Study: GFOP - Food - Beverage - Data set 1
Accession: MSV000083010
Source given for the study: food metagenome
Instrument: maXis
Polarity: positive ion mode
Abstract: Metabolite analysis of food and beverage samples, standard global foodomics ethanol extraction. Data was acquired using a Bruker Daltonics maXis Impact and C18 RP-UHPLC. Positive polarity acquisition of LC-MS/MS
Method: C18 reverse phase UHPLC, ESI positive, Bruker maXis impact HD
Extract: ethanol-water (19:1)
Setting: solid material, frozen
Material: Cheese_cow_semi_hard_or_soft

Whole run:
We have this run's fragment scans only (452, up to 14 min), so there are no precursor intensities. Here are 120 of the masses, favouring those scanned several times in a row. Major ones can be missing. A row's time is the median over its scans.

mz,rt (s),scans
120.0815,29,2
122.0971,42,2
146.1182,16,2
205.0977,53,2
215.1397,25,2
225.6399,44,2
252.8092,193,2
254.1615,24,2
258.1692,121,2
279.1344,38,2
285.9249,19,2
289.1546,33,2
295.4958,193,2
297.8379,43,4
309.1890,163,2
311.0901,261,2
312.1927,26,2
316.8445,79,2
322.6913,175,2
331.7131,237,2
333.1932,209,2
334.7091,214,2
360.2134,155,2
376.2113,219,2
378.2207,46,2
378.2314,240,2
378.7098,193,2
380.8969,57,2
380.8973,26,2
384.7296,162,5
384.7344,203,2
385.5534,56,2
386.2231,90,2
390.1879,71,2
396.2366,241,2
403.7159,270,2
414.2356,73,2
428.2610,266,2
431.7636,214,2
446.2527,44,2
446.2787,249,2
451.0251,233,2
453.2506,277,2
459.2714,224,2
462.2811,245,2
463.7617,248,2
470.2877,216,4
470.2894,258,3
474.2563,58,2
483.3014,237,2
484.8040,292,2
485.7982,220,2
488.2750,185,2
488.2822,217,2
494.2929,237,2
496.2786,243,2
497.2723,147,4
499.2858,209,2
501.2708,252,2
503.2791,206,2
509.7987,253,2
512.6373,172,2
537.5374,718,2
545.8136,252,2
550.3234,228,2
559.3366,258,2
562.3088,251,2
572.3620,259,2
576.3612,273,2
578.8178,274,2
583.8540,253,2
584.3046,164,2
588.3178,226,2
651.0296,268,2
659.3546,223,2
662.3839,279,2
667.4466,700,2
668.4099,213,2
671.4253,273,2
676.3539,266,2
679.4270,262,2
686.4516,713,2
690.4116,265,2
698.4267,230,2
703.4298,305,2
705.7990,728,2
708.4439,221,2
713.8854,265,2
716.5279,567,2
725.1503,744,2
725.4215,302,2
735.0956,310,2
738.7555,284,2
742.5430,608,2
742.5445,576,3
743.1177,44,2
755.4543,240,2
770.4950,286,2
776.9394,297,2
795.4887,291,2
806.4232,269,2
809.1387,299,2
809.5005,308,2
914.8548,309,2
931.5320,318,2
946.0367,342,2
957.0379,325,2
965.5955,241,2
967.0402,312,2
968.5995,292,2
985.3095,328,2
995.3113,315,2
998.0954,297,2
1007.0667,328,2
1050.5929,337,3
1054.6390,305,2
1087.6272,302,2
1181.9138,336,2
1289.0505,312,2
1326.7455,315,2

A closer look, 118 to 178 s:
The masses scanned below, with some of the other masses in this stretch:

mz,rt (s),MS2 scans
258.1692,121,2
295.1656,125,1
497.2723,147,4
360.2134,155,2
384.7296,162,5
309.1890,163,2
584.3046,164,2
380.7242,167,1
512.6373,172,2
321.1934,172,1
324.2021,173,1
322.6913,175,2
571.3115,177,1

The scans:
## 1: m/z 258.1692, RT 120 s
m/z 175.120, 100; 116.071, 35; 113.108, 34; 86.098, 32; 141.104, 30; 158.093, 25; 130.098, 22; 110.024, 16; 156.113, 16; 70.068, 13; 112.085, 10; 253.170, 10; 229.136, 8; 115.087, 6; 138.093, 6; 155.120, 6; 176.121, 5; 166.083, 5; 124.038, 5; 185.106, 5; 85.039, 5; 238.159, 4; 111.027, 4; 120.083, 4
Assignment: Best ion formula, uncertain: C13H24NO4+. The call may need more than this one scan.
Annotated peaks:
- m/z 110.024 C5H4NO2+
- m/z 116.071 C5H10NO2+
- m/z 124.038 C6H6NO2+
Candidates for C13H23NO4 [M+H]+, with the chance of each:
- 4-oxo-4-(2,2,6,6-tetramethylpiperidin-4-yl)oxybutanoic acid, CC1(C)CC(OC(=O)CCC(=O)O)CC(C)(C)N1 26%
- something else 74%

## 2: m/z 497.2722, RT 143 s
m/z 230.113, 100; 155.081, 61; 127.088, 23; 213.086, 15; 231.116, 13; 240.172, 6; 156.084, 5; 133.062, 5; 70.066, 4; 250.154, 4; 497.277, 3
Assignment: [M+H]+ of C22H36N6O7; a weak lead is CCC(C)C(NC(=O)C1CCCN1C(=O)CN)C(=O)N1CCCC1C(=O)NC(CC(N)=O)C(=O)O or something close to it. Class: Polypeptides.
Annotated peaks:
- m/z 133.062 C4H9N2O3+
- m/z 155.081 C7H11N2O2+
- m/z 213.086 C9H13N2O4+
- m/z 230.113 C9H16N3O4+
- m/z 497.277 precursor

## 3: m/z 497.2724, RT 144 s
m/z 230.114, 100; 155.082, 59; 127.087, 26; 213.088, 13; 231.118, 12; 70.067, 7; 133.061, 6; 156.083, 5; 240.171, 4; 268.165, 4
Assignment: [M+H]+ of C22H36N6O7; a weak lead is CCC(C)C(NC(=O)C1CCCN1C(=O)CN)C(=O)N1CCCC1C(=O)NC(CC(N)=O)C(=O)O or something close to it. Class: Polypeptides.
Annotated peaks:
- m/z 127.087 C6H11N2O+
- m/z 133.061 C4H9N2O3+
- m/z 155.082 C7H11N2O2+
- m/z 230.114 C9H16N3O4+
- m/z 240.171 C12H22N3O2+

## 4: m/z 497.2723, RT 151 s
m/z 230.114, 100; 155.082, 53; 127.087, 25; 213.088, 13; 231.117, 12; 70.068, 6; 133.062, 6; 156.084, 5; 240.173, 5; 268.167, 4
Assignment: [M+H]+ of C22H36N6O7; a weak lead is CCC(C)C(NC(=O)C1CCCN1C(=O)CN)C(=O)N1CCCC1C(=O)NC(CC(N)=O)C(=O)O or something close to it. Class: Polypeptides.
Annotated peaks:
- m/z 127.087 C6H11N2O+
- m/z 155.082 C7H11N2O2+
- m/z 213.088 C10H9N6+
- m/z 230.114 C9H16N3O4+
- m/z 240.173 C17H22N+

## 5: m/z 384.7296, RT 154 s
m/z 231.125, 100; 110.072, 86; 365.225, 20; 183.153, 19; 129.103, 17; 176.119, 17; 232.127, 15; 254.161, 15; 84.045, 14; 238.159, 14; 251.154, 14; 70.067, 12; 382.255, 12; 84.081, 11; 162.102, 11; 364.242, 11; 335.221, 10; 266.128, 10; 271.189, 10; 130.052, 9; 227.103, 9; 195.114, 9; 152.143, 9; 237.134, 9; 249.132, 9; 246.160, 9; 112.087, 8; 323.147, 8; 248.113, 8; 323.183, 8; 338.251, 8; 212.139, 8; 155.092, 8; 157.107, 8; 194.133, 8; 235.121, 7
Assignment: Low-mass fragments fit 155.092 C6H11N4O+, 152.143 C10H18N+, 129.103 C6H13N2O+, 84.081 C5H10N+, 84.045 C4H6NO+.

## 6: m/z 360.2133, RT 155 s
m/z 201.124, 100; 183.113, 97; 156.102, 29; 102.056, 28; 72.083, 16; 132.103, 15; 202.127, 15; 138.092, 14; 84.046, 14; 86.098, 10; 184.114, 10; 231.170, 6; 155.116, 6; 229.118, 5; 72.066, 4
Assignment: [M+H]+ of C16H29N3O6; a weak lead is Glu-Val-Leu, CC(C)CC(NC(=O)C(NC(=O)C(N)CCC(=O)O)C(C)C)C(=O)O or something close to it.
Annotated peaks:
- m/z 102.056 C4H8NO2+
- m/z 132.103 C6H14NO2+
- m/z 138.092 C8H12NO+
- m/z 156.102 C8H14NO2+
- m/z 183.113 C9H15N2O2+
- m/z 201.124 C9H17N2O3+
- m/z 229.118 C10H17N2O4+
- m/z 231.170 C11H23N2O3+
Candidates for C16H29N3O6 [M+H]+, with the chance of each:
- Glu-Val-Leu, CC(C)CC(NC(=O)C(NC(=O)C(N)CCC(=O)O)C(C)C)C(=O)O 32%
- Glu-Val-Ile, CCC(C)C(NC(=O)C(NC(=O)C(N)CCC(=O)O)C(C)C)C(=O)O 11%
- something else 57%

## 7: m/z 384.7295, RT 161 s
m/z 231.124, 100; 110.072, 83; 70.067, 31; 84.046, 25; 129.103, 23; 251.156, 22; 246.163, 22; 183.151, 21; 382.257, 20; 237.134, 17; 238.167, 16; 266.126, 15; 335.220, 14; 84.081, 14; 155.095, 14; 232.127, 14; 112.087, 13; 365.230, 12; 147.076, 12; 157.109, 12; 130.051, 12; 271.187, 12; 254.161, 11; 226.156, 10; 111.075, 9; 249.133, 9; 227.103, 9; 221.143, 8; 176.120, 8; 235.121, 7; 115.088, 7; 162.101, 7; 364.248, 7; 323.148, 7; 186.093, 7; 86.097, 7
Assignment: Low-mass fragments fit 130.051 C5H8NO3+, 129.103 C6H13N2O+, 86.097 C5H12N+, 84.081 C5H10N+.

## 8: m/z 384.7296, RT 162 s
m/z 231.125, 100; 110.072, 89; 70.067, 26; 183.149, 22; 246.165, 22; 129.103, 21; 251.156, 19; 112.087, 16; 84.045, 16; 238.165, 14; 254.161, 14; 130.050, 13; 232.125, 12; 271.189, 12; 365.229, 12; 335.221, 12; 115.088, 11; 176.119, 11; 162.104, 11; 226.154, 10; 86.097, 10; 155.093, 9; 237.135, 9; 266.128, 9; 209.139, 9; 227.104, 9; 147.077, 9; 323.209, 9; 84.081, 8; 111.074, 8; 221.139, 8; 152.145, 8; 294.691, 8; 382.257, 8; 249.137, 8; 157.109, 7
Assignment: Low-mass fragments fit 130.050 C5H8NO3+, 129.103 C6H13N2O+, 86.097 C5H12N+, 84.081 C5H10N+, 84.045 C4H6NO+. Often a marker: 84.045 (glutamate or glutamine fragment); isomers are possible.

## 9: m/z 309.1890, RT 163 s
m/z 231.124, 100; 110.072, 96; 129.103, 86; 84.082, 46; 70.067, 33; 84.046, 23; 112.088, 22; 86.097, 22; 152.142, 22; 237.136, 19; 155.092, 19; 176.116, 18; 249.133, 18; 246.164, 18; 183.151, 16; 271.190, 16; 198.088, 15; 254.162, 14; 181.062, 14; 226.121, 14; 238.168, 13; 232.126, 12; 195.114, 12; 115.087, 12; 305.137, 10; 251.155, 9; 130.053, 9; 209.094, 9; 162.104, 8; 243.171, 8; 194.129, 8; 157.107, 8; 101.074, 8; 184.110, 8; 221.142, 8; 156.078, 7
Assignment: Low-mass fragments fit 155.092 C6H11N4O+, 129.103 C6H13N2O+, 115.087 C5H11N2O+, 86.097 C5H12N+. Often a marker: 86.097 (leucine or isoleucine immonium); isomers are possible.

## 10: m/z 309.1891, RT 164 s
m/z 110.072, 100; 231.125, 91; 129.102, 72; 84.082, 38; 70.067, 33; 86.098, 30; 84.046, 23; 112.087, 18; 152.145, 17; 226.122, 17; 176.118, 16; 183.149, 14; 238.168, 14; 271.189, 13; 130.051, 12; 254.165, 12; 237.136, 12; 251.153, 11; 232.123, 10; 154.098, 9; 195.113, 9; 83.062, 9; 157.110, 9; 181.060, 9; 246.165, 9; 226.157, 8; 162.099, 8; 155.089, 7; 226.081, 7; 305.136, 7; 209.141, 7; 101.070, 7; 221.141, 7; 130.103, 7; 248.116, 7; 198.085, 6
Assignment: Low-mass fragments fit 84.082 C5H10N+. Often a marker: 84.082 (lysine or pipecolate immonium); isomers are possible.

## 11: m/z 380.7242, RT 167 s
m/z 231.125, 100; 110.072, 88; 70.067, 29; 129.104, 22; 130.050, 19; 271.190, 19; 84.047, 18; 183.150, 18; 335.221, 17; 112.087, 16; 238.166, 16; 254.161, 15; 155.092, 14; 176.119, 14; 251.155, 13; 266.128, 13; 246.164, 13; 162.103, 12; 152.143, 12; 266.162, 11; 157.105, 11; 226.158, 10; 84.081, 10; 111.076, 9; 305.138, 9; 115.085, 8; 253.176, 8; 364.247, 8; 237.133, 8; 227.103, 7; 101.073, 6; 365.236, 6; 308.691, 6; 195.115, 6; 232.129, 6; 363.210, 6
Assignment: Low-mass fragments fit 155.092 C6H11N4O+, 152.143 C10H18N+, 130.050 C5H8NO3+, 84.081 C5H10N+.

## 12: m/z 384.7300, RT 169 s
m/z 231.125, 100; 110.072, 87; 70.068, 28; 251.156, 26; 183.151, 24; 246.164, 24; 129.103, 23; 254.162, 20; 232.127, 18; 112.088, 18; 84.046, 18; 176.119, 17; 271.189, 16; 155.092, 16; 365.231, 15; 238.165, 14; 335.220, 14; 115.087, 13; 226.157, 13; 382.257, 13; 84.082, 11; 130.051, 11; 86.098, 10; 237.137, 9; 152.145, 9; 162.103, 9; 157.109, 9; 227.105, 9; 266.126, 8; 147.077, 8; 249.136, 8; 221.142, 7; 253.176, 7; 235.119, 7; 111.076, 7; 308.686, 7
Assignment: Low-mass fragments fit 155.092 C6H11N4O+, 129.103 C6H13N2O+, 115.087 C5H11N2O+, 84.082 C5H10N+.

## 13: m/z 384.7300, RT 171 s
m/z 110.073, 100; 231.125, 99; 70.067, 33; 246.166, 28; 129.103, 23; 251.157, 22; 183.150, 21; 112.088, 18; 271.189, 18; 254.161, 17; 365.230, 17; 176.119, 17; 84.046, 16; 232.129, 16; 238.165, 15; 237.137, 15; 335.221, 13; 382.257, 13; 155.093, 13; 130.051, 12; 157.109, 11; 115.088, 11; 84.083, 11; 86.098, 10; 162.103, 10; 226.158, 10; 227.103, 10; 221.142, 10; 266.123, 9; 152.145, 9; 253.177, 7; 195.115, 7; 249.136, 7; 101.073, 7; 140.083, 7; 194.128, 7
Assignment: Low-mass fragments fit 130.051 C5H8NO3+, 129.103 C6H13N2O+.

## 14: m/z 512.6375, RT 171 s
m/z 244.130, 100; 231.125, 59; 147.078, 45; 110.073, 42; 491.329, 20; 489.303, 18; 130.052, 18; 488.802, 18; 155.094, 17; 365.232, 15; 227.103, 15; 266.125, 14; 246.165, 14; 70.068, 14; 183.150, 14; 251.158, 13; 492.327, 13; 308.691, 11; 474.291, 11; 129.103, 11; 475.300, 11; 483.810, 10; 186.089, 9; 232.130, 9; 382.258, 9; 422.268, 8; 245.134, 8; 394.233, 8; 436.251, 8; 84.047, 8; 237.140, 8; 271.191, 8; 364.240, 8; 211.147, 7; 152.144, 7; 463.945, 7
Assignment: Low-mass fragments fit 152.144 C10H18N+, 129.103 C6H13N2O+.

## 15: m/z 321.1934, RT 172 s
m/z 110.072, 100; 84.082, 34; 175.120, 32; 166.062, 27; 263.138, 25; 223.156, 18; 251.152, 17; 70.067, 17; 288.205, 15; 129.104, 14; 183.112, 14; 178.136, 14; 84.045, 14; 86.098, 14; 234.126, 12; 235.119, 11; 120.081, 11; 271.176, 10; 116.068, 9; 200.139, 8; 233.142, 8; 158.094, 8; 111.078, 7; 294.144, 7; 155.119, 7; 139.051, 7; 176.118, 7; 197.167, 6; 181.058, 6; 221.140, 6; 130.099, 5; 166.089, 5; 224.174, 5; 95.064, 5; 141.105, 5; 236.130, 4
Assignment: Best ion formula, uncertain: C16H25N4O3+. A better scan would help confirm this.
Annotated peaks:
- m/z 84.045 C4H6NO+
- m/z 120.081 C8H10N+
- m/z 166.062 C7H8N3O2+
- m/z 175.120 C6H15N4O2+
- m/z 176.118 C10H14N3+
- m/z 178.136 C12H18O+•
- m/z 183.112 C9H15N2O2+
- m/z 200.139 C9H18N3O2+
- m/z 223.156 C11H19N4O+ loss of C5H6O2
- m/z 224.174 C12H22N3O+ loss of C4H3NO2
- m/z 234.126 C14H18O3+•
- m/z 235.119 C11H15N4O2+ loss of C5H10O
- m/z 236.130 C13H18NO3+ loss of C3H7N3
- m/z 263.138 C14H19N2O3+ loss of C2H6N2
- m/z 271.176 C12H23N4O3+ loss of C4H2
Candidates for C16H24N4O3 [M+H]+, with the chance of each:
- CN=C(N)NCCCCNC(=O)C=Cc1ccc(O)c(OC)c1 (in silico) 13%
- something else 87%

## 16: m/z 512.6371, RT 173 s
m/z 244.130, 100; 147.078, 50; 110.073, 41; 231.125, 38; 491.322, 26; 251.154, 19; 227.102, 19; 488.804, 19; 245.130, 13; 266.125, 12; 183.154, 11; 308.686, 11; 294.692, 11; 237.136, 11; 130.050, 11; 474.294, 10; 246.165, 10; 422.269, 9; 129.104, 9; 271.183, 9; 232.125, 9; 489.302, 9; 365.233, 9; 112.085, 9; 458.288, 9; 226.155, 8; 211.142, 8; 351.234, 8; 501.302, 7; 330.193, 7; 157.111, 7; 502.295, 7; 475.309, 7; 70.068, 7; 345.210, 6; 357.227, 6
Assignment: Low-mass fragments fit 130.050 C5H8NO3+.

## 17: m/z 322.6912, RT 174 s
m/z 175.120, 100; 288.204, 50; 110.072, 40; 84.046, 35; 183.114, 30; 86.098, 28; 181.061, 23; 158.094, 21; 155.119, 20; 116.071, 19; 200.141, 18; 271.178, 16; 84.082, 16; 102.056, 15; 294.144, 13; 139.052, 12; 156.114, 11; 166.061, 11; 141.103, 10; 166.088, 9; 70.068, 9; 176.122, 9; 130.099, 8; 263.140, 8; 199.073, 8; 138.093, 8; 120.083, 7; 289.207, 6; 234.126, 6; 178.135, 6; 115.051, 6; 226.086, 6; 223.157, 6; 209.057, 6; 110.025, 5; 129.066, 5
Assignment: Low-mass fragments fit 116.071 C5H10NO2+.

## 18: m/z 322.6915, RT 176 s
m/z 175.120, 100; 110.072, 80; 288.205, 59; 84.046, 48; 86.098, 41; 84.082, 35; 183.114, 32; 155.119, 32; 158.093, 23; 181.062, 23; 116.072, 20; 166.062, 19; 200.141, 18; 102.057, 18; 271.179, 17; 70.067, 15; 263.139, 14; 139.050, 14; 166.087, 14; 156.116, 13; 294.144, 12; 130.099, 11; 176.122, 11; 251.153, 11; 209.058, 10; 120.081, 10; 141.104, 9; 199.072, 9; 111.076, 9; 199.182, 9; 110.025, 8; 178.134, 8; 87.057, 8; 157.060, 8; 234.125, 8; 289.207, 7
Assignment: Low-mass fragments fit 120.081 C8H10N+.

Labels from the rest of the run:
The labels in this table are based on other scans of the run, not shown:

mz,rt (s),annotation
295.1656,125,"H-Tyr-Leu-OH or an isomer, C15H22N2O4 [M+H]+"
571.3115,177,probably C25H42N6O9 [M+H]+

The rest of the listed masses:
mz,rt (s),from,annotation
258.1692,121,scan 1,tentatively C13H24NO4+
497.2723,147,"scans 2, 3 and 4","tentatively CCC(C)C(NC(=O)C1CCCN1C(=O)CN)C(=O)N1CCCC1C(=O)NC(CC(N)=O)C(=O)O or an isomer, C22H36N6O7 [M+H]+"
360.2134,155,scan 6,"tentatively Glu-Val-Leu or an isomer, C16H29N3O6 [M+H]+"
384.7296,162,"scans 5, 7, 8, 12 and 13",unassigned
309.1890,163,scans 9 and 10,unassigned
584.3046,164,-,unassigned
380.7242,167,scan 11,unassigned
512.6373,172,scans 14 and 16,unassigned
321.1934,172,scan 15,tentatively C16H25N4O3+
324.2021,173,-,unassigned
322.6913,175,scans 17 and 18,unassigned